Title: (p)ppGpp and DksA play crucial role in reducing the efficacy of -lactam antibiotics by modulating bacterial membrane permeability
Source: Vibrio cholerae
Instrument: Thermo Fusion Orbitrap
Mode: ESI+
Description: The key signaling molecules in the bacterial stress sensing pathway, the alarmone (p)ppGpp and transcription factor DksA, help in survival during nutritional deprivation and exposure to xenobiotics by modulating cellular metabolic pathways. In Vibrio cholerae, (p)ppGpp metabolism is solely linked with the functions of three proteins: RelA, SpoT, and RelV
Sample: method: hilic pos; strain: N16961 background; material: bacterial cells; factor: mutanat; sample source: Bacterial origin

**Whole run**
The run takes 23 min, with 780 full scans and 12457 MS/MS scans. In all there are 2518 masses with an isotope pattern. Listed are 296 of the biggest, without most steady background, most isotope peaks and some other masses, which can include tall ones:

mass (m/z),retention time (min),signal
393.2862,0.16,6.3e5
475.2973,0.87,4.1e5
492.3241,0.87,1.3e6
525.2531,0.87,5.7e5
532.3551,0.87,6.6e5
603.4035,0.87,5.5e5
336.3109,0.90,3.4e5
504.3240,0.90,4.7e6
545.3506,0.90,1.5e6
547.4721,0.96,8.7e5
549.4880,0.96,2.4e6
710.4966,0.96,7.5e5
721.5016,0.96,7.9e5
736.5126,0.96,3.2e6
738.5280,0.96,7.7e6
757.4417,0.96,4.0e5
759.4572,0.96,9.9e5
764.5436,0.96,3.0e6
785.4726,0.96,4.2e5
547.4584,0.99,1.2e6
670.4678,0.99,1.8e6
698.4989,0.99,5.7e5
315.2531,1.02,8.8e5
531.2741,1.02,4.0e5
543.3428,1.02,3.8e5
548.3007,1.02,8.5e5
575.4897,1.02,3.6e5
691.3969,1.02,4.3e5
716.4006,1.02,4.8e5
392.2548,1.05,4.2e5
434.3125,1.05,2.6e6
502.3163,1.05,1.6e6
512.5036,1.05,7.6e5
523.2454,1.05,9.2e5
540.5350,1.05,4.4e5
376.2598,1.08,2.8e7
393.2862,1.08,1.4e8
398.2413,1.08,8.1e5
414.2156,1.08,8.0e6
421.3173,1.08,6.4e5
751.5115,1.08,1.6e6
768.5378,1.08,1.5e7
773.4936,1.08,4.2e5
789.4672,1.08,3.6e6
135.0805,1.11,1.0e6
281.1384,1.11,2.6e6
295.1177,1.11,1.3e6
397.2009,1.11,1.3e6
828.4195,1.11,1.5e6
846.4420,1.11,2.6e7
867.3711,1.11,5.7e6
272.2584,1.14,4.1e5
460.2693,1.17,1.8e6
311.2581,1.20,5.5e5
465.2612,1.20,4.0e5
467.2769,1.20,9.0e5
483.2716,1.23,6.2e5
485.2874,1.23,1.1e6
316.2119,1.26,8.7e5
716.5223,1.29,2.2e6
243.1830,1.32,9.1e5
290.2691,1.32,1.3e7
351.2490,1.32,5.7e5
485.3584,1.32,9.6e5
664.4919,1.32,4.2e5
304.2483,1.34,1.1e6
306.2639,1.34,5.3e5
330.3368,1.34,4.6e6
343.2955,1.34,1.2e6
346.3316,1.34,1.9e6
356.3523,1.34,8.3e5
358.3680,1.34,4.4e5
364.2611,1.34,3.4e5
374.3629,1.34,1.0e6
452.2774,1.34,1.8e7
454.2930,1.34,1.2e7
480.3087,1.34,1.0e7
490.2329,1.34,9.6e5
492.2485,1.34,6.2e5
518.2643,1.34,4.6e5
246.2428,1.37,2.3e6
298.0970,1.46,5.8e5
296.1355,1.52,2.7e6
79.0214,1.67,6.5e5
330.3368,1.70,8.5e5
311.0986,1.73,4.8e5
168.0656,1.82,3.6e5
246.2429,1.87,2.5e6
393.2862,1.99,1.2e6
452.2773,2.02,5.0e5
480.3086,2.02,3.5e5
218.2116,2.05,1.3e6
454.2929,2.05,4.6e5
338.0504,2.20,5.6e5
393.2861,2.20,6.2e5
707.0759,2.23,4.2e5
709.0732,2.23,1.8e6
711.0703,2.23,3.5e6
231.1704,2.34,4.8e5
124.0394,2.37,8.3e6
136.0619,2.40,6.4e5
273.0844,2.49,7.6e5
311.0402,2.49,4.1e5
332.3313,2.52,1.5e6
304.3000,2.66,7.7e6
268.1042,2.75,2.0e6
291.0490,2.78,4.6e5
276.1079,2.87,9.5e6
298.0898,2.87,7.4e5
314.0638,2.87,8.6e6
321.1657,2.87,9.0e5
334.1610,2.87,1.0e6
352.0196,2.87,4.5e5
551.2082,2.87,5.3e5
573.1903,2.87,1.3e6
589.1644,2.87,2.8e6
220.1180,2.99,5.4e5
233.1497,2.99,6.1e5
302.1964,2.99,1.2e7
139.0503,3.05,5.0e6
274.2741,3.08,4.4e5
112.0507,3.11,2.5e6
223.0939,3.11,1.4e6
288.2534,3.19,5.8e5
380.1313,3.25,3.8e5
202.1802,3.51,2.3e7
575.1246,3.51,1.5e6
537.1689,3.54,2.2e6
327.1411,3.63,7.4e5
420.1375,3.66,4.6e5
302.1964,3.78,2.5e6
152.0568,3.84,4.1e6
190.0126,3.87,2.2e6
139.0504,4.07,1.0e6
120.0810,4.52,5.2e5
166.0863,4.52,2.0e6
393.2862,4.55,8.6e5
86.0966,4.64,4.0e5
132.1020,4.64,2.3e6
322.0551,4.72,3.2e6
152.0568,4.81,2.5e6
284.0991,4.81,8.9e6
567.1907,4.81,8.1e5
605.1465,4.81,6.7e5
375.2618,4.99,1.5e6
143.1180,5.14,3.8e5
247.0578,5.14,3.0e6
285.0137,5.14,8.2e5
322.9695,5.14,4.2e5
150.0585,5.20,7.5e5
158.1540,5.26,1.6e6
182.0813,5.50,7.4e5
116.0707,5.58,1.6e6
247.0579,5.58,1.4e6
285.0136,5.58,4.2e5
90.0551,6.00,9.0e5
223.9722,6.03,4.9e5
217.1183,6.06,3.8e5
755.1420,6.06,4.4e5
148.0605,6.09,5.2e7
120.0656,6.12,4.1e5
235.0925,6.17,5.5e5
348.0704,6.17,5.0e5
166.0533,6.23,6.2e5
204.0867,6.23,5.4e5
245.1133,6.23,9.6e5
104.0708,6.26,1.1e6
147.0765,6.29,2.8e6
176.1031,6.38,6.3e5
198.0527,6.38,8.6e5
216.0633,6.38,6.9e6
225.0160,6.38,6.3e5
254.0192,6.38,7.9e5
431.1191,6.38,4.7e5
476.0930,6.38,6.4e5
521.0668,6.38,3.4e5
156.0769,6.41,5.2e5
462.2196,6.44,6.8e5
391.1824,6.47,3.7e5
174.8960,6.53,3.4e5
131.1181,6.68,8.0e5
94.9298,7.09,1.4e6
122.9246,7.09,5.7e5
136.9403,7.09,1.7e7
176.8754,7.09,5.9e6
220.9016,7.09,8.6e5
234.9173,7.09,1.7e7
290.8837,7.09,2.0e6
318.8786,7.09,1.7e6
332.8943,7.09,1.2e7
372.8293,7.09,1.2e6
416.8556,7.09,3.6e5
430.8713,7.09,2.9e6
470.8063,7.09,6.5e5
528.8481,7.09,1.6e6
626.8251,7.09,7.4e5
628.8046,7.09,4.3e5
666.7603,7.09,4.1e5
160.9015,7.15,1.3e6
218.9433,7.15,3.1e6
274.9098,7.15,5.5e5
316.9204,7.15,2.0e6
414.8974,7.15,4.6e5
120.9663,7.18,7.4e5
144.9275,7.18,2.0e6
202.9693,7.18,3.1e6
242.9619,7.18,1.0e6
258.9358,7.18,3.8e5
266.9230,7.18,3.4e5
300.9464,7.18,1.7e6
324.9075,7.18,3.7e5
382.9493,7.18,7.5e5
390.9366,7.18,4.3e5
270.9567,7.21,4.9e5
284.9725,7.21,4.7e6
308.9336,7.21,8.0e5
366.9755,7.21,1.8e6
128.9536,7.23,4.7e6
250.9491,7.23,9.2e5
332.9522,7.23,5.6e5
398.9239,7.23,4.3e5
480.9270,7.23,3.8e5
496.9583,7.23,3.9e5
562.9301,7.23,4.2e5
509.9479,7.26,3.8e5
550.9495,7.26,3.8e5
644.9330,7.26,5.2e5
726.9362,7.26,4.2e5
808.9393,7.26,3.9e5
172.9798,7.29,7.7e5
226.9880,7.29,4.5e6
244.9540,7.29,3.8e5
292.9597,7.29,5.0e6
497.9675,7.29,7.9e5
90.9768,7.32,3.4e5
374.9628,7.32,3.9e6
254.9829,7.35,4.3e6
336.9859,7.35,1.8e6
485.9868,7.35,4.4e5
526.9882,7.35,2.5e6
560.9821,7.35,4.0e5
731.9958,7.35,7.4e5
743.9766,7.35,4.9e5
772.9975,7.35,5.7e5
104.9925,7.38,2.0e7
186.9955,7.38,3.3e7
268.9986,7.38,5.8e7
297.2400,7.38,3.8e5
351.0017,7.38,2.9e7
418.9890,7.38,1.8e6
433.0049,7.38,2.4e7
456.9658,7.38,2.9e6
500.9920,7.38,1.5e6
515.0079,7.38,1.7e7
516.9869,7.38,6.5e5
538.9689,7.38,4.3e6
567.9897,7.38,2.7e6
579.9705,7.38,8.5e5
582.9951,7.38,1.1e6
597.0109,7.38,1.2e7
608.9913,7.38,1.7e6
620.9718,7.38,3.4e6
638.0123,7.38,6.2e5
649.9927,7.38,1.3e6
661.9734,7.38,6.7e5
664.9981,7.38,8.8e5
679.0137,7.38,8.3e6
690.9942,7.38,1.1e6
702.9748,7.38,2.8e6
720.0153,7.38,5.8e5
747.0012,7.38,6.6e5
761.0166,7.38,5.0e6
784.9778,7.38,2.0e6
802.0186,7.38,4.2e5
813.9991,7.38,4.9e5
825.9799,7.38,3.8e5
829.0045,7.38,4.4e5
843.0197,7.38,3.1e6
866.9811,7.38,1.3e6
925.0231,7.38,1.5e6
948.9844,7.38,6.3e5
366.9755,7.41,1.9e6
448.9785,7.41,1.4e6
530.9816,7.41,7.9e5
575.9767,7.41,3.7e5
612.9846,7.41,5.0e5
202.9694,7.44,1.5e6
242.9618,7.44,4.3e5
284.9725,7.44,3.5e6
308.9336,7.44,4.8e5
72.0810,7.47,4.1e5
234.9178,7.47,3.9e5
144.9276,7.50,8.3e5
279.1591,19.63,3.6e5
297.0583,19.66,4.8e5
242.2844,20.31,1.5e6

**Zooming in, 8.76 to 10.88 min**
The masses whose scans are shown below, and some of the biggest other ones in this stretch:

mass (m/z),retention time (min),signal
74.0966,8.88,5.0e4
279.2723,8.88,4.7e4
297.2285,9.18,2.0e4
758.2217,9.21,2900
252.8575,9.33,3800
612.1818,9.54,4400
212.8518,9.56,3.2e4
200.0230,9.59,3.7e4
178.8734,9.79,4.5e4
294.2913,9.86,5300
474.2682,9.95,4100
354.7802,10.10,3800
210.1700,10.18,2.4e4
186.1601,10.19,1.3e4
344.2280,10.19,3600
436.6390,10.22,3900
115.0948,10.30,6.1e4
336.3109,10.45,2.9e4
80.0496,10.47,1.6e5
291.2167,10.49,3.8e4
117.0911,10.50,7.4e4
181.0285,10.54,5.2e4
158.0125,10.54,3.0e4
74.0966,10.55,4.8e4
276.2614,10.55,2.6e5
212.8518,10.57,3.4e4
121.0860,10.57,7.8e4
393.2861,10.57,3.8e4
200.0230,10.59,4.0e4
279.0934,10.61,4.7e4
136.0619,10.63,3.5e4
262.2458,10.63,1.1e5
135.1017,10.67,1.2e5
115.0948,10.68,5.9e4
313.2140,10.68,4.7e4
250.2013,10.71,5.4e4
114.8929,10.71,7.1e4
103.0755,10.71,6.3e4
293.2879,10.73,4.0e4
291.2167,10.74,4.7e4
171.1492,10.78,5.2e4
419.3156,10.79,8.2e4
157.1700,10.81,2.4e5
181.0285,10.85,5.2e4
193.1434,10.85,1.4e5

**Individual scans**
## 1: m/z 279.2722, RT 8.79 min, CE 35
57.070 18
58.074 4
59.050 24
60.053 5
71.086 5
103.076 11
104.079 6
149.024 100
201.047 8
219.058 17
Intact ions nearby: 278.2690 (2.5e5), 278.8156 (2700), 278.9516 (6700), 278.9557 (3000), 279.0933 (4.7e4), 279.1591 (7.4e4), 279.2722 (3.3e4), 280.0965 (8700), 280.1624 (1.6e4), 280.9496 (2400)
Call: The ion is C15H36NO3+. The selected precursor is its M+1 isotope peak. The spectrum may be mixed.

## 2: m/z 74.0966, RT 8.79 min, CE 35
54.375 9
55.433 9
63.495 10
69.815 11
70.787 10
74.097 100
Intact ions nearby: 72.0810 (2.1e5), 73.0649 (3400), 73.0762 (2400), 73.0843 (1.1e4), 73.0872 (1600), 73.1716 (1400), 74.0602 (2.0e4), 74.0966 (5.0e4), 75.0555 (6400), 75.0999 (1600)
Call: The ion is C4H12N+. A better scan would help confirm this.

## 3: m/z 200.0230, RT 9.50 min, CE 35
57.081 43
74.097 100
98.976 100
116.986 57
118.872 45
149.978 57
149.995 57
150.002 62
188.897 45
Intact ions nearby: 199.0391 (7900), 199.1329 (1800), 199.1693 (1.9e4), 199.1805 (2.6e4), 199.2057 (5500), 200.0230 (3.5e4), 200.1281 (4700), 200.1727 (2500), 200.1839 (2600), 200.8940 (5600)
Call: Reads as inorganic or metal-containing ion. A better scan would help confirm this.

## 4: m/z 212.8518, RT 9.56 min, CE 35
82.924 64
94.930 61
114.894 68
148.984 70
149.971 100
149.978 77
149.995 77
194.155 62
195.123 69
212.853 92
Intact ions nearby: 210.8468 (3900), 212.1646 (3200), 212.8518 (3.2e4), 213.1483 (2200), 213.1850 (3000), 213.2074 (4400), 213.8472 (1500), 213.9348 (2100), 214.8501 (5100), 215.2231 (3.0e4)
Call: Reads as inorganic or metal-containing ion.

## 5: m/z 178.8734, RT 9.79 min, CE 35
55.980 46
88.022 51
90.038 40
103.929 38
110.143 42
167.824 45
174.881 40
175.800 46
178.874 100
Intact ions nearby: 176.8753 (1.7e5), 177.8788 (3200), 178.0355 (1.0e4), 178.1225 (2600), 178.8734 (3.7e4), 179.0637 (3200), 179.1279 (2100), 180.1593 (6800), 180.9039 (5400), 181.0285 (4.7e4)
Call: Reads as inorganic or metal-containing ion.

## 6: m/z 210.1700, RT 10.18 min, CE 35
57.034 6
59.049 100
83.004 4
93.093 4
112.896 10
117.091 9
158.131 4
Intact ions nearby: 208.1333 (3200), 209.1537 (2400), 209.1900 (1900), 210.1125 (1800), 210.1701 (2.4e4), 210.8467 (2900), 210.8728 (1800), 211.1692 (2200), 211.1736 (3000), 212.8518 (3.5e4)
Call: Tentative composition C9H24NO4+.
Fragment ions:
57.034 = C3H5O+
59.049 = C3H7O+
117.091 = C6H13O2+

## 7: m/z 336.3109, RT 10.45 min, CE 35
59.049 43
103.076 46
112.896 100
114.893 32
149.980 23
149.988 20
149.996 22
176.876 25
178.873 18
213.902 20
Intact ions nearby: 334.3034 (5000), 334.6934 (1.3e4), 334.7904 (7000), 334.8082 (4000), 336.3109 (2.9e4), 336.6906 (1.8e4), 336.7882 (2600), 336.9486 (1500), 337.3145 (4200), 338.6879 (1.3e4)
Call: Tentative composition C18H42NO4+. Much of the strong signal is not assigned to this ion.

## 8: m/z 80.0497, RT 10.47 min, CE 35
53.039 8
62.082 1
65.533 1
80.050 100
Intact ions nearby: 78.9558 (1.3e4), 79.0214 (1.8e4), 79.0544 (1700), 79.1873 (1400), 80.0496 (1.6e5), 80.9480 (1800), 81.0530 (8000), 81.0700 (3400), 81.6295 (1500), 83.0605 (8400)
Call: The ion is C5H6N+. A better scan would help confirm this.
Fragment ions:
53.039 = C4H5+ (HCN lost)
80.050 = precursor

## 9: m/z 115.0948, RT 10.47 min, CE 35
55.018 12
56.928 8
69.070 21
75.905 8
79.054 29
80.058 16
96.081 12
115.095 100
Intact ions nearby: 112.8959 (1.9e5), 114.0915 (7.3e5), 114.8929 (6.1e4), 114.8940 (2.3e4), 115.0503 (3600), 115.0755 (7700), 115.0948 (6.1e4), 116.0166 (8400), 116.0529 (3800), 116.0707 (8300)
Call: [M+H]+ of C6H11NO; best candidate, uncertain: Caprolactam, OC1=NCCCCC1. The selected precursor is its M+1 isotope peak. The spectrum may be mixed.

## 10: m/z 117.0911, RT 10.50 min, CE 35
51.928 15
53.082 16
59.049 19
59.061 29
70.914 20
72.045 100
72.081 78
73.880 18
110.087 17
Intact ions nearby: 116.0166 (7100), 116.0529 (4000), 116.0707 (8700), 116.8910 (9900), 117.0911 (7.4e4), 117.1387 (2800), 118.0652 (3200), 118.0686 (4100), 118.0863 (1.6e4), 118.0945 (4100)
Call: C6H13O2+; most likely C6H12O2 as [M+H]+. No structure assigned. Much of the strong signal is not assigned to this ion.

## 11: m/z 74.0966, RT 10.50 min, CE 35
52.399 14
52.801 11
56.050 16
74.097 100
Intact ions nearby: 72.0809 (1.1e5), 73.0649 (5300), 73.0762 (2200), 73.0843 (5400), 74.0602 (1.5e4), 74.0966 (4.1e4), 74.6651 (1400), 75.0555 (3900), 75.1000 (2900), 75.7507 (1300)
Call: The ion is C4H12N+. A better scan would help confirm this.

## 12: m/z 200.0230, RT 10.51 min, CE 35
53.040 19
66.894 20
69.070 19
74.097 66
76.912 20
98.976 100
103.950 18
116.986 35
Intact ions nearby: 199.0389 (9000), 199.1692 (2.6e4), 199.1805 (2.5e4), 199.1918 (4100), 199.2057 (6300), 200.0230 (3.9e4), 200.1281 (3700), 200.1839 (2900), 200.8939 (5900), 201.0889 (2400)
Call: Reads as inorganic or metal-containing ion.

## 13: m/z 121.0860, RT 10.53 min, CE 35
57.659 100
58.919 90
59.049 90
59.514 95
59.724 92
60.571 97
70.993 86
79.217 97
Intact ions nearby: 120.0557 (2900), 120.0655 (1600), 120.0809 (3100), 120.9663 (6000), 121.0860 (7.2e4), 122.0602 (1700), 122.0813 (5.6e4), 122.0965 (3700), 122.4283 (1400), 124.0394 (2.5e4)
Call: C5H13O3+; most likely C5H12O3 as [M+H]+. No structure assigned. Much of the strong signal is not assigned to this ion.

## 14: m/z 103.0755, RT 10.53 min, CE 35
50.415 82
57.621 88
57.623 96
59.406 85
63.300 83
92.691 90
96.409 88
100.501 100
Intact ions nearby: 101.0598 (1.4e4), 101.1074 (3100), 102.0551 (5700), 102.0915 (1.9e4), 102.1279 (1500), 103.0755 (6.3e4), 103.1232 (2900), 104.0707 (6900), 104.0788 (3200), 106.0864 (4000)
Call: The ion is C5H11O2+. A better scan would help confirm this. Much of the strong signal is not assigned to this ion.

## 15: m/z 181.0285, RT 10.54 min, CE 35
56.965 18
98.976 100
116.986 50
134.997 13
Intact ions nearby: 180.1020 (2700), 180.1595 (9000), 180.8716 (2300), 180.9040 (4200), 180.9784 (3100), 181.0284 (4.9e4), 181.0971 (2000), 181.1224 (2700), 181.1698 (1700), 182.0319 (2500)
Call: Reads as inorganic or metal-containing ion.

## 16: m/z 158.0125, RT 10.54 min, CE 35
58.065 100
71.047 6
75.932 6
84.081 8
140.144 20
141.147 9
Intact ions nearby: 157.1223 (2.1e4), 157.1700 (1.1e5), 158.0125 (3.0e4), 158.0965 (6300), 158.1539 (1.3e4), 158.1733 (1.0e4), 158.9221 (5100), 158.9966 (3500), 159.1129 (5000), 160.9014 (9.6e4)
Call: Reads as inorganic or metal-containing ion. A better scan would help confirm this. The spectrum may be mixed.

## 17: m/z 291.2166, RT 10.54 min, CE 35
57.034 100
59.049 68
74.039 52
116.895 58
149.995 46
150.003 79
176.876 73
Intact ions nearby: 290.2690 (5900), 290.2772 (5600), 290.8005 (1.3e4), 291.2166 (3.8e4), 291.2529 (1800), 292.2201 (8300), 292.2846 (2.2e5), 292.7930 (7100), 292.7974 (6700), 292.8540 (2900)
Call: Tentative composition C15H31O5+.

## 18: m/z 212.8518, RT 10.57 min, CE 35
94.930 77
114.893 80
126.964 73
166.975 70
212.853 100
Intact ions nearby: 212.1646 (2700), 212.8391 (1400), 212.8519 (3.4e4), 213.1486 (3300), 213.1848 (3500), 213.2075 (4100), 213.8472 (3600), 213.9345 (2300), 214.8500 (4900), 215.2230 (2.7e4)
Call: Reads as inorganic or metal-containing ion.

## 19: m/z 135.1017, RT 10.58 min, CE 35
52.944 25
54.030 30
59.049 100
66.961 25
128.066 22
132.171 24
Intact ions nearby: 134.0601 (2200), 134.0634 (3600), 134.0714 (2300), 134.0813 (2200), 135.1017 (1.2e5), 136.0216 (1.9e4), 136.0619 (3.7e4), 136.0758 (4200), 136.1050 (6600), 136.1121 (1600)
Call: C6H15O3+; most likely C6H14O3 as [M+H]+. No structure assigned.

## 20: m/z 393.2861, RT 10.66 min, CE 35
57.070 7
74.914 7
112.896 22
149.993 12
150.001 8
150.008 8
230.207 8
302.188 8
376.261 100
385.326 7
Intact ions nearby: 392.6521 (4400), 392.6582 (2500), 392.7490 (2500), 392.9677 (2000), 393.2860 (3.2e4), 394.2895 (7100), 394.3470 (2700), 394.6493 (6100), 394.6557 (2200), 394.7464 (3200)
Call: The ion is C21H37N4O3+. A better scan would help confirm this.
Fragment ions:
57.070 = C4H9+
376.261 = C21H34N3O3+ (NH3 lost)

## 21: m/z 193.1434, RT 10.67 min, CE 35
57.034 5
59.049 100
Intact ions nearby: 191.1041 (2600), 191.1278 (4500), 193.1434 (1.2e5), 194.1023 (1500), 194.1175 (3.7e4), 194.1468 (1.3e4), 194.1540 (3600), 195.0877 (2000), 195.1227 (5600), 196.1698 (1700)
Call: C9H21O4+; most likely C9H20O4 as [M+H]+. No structure assigned.
Fragment ions:
57.034 = C3H5O+
59.049 = C3H7O+

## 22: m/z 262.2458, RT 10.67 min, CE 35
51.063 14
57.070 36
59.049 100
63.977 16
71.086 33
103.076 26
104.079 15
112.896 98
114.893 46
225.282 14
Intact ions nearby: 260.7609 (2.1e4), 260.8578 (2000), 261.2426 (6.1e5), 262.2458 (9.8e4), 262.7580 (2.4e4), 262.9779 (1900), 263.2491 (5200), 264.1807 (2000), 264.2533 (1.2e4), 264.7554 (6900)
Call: The ion is C15H33O3+. The selected precursor is its M+1 isotope peak.

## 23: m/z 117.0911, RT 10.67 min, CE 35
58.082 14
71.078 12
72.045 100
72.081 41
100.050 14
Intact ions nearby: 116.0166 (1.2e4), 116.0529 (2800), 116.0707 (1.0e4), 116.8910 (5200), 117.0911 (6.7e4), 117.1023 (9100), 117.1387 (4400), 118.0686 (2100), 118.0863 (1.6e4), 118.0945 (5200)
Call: C6H13O2+; most likely C6H12O2 as [M+H]+. No structure assigned. Much of the strong signal is not assigned to this ion.

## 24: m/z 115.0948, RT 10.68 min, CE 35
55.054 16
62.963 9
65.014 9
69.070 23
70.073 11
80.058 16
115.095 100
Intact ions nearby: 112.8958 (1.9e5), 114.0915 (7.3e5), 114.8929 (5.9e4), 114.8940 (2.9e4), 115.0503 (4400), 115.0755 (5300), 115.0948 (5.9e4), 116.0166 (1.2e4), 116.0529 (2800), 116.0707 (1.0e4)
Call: The ion is C6H12NO+. The selected precursor is its M+1 isotope peak. The spectrum may be mixed.

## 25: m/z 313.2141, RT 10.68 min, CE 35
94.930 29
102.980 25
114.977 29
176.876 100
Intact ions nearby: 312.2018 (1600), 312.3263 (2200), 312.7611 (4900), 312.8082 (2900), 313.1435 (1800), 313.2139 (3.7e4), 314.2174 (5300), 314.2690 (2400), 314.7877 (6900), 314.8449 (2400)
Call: The ion is C16H34KO3+. This ion alone may not settle the call. Much of the strong signal is not assigned to this ion.

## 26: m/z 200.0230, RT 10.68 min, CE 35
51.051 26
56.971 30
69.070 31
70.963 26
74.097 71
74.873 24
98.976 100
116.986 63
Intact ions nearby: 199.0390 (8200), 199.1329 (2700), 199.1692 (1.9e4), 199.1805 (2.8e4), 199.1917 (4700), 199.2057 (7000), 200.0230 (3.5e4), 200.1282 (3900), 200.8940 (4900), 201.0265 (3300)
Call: Reads as inorganic or metal-containing ion.

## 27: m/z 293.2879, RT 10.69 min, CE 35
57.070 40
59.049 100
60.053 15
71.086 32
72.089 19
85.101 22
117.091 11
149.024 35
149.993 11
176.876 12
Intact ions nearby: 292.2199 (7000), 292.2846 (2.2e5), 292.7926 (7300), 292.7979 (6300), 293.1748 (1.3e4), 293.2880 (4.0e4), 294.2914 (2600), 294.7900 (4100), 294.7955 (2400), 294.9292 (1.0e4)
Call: C16H38NO3+; most likely C16H34O3 as [M+NH4]+. No structure assigned. The selected precursor is its M+1 isotope peak.

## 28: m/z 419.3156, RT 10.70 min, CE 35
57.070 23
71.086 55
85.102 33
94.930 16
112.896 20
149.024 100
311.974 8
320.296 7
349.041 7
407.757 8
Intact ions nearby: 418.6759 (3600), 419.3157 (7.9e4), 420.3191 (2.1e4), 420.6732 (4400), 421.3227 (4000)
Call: Tentative formulas, best first: C26H43O4+, score 0.80. Top candidate: [M+H]+ of C26H42O4. If C26H43O4+: fragments: 149.024 C8H5O3+, 85.102 C6H13+, 71.086 C5H11+, 57.070 C4H9+.

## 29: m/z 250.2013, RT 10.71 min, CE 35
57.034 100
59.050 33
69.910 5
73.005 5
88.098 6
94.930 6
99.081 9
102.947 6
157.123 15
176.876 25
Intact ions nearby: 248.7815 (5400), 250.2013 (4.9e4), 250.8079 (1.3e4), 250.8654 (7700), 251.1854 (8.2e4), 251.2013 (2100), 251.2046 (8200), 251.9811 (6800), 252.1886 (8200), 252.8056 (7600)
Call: Tentative composition C12H28NO4+.
Fragment ions:
57.034 = C3H5O+
59.050 = C3H7O+
99.081 = C6H11O+
157.123 = C9H17O2+
Candidates for C12H24O4 [M+NH4]+, with the chance of each:
C=CCOCC(C)OCC(C)OCC(C)O 31%
2-[2-(2-prop-2-enoxypropoxy)propoxy]propan-1-ol, C=CCOC(C)COC(C)COC(C)CO 5%
other 64%

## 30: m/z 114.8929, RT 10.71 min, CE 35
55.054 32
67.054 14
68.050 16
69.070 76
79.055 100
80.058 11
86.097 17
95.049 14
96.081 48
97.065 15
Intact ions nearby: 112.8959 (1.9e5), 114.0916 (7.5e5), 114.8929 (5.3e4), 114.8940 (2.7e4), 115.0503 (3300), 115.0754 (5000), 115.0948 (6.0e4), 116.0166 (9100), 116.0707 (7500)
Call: No confident match or formula. The spectrum may be mixed.

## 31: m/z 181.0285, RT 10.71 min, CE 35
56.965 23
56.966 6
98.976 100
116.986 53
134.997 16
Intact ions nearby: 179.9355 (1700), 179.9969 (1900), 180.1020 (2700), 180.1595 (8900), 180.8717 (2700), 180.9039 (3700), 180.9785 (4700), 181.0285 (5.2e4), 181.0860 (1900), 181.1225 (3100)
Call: Reads as inorganic or metal-containing ion.

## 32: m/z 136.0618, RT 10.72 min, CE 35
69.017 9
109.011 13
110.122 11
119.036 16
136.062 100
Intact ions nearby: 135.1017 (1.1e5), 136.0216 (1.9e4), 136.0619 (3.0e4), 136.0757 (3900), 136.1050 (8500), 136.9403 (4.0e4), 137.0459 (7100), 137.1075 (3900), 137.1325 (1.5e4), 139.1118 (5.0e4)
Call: The ion is C5H6N5+. The spectrum may be mixed.

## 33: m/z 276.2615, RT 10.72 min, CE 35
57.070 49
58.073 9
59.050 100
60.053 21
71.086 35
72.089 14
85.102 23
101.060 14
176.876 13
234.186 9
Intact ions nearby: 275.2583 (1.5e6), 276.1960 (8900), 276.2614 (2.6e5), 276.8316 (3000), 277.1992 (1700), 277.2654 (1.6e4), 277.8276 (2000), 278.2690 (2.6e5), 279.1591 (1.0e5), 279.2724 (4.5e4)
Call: C16H35O3+; most likely C16H34O3 as [M+H]+. No structure assigned. The selected precursor is its M+1 isotope peak.

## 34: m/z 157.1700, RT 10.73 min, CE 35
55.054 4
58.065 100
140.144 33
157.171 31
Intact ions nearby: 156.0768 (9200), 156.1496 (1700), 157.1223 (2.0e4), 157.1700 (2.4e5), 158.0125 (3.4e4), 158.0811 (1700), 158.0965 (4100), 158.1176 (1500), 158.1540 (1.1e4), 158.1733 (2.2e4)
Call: [M+H]+ of C9H20N2; best candidate, uncertain: 4-Amino-2,2,6,6-tetramethylpyridine, CC1(C)CC(N)CC(C)(C)N1. Likely class: Piperidines.
Fragment ions:
55.054 = C4H7+
58.065 = C3H8N+ (C6H13N lost)
140.144 = C9H18N+ (NH3 lost)
157.171 = precursor
Candidates for C9H20N2 [M+H]+, with the chance of each:
4-Amino-2,2,6,6-tetramethylpyridine, CC1(C)CC(N)CC(C)(C)N1 66%
other 34%

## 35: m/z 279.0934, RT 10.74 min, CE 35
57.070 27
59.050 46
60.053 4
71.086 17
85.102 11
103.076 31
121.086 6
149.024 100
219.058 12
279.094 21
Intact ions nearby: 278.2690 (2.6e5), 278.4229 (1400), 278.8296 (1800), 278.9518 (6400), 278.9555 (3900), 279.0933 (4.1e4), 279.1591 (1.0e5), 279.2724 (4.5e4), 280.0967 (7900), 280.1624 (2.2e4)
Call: Tentative composition C18H16OP+. Much of the strong signal is not assigned to this ion. The spectrum may be mixed.

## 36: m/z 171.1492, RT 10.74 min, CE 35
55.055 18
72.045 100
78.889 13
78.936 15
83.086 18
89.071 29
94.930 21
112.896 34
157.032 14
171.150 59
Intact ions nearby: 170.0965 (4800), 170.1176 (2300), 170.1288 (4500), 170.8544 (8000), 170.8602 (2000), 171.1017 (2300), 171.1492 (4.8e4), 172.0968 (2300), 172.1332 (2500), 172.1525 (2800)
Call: [M+H]+ of C9H18N2O; best candidate, uncertain: 3-Cyclohexyl-1,1-dimethylurea, CN(C)C(=O)NC1CCCCC1.
Fragment ions:
55.055 = C4H7+
72.045 = C3H6NO+ (C6H13N lost)
83.086 = C6H11+ (C3H8N2O lost)
89.071 = C3H9N2O+ (C6H10 lost)
171.150 = precursor
Candidates for C9H18N2O [M+H]+, with the chance of each:
3-Cyclohexyl-1,1-dimethylurea, CN(C)C(=O)NC1CCCCC1 60%
N,N,4,4,6-pentamethyl-5,6-dihydro-1,3-oxazin-2-amine, CC1CC(C)(C)N=C(N(C)C)O1 5%
other 35%

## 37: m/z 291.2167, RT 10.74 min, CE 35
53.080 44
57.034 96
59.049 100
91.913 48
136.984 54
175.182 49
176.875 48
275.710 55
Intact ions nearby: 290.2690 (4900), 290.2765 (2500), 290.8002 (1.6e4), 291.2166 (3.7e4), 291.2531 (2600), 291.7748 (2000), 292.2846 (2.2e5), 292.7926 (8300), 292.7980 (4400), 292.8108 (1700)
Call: Tentative composition C15H31O5+. Much of the strong signal is not assigned to this ion.

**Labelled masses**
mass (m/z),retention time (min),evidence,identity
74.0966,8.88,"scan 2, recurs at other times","probably C4H12N+ (perhaps background, or a peak's tail)"
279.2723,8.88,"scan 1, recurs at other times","perhaps an isotope peak of C15H36NO3+ (perhaps background, or a peak's tail)"
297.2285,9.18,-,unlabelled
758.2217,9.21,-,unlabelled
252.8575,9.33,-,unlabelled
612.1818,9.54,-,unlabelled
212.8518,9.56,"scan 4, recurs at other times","probably an inorganic or metal-containing ion (perhaps background, or a peak's tail)"
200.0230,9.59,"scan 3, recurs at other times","probably an inorganic or metal-containing ion (perhaps background, or a peak's tail)"
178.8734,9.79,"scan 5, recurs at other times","probably an inorganic or metal-containing ion (perhaps background, or a peak's tail)"
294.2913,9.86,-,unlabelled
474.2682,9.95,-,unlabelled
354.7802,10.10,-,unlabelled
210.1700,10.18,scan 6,tentatively C9H24NO4+
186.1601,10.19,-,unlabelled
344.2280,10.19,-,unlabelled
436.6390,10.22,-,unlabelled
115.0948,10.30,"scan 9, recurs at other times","perhaps an isotope peak of C6H12NO+ (perhaps background, or a peak's tail)"
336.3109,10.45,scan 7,tentatively C18H42NO4+ (the spectrum may be mixed)
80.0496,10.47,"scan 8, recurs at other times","probably C5H6N+ (perhaps background, or a peak's tail)"
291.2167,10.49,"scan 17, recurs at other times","tentatively C15H31O5+ (perhaps background, or a peak's tail)"
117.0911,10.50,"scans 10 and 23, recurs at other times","probably C6H12O2 [M+H]+ (the spectrum may be mixed) (perhaps background, or a peak's tail)"
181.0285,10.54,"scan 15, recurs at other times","probably an inorganic or metal-containing ion (perhaps background, or a peak's tail)"
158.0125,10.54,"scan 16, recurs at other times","probably an inorganic or metal-containing ion (perhaps background, or a peak's tail)"
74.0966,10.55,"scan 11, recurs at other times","probably C4H12N+ (perhaps background, or a peak's tail)"
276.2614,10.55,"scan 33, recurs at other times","perhaps an isotope peak of C16H35O3+ (perhaps background, or a peak's tail)"
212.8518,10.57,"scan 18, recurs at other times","probably an inorganic or metal-containing ion (perhaps background, or a peak's tail)"
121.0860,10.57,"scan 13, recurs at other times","probably C5H12O3 [M+H]+ (the spectrum may be mixed) (perhaps background, or a peak's tail)"
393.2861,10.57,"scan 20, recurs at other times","probably C21H37N4O3+ (perhaps background, or a peak's tail)"
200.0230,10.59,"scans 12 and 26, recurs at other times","probably an inorganic or metal-containing ion (perhaps background, or a peak's tail)"
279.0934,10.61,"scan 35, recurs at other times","tentatively C18H16OP+ (the spectrum may be mixed) (perhaps background, or a peak's tail)"
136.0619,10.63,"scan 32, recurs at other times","probably C5H6N5+ (the spectrum may be mixed) (perhaps background, or a peak's tail)"
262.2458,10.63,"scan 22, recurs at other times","perhaps an isotope peak of C15H33O3+ (perhaps background, or a peak's tail)"
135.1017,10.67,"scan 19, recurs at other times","probably C6H14O3 [M+H]+ (perhaps background, or a peak's tail)"
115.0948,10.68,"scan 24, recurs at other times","perhaps an isotope peak of C6H12NO+ (perhaps background, or a peak's tail)"
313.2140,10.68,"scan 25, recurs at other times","probably C16H34KO3+ (the spectrum may be mixed) (perhaps background, or a peak's tail)"
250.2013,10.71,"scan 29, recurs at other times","tentatively C12H28NO4+ (perhaps background, or a peak's tail)"
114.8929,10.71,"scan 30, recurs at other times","unlabelled (perhaps background, or a peak's tail)"
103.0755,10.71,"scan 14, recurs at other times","probably C5H11O2+ (the spectrum may be mixed) (perhaps background, or a peak's tail)"
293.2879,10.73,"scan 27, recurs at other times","perhaps an isotope peak of C16H38NO3+ (perhaps background, or a peak's tail)"
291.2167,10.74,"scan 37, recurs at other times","tentatively C15H31O5+ (the spectrum may be mixed) (perhaps background, or a peak's tail)"
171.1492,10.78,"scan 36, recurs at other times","tentatively 3-Cyclohexyl-1,1-dimethylurea, C9H18N2O [M+H]+ (perhaps background, or a peak's tail)"
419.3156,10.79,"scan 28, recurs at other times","unlabelled (perhaps background, or a peak's tail)"
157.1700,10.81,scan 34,"tentatively 4-Amino-2,2,6,6-tetramethylpyridine, C9H20N2 [M+H]+, usually a lab contaminant"
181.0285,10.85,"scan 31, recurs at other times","probably an inorganic or metal-containing ion (perhaps background, or a peak's tail)"
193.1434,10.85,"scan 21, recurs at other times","probably C9H20O4 [M+H]+ (perhaps background, or a peak's tail)"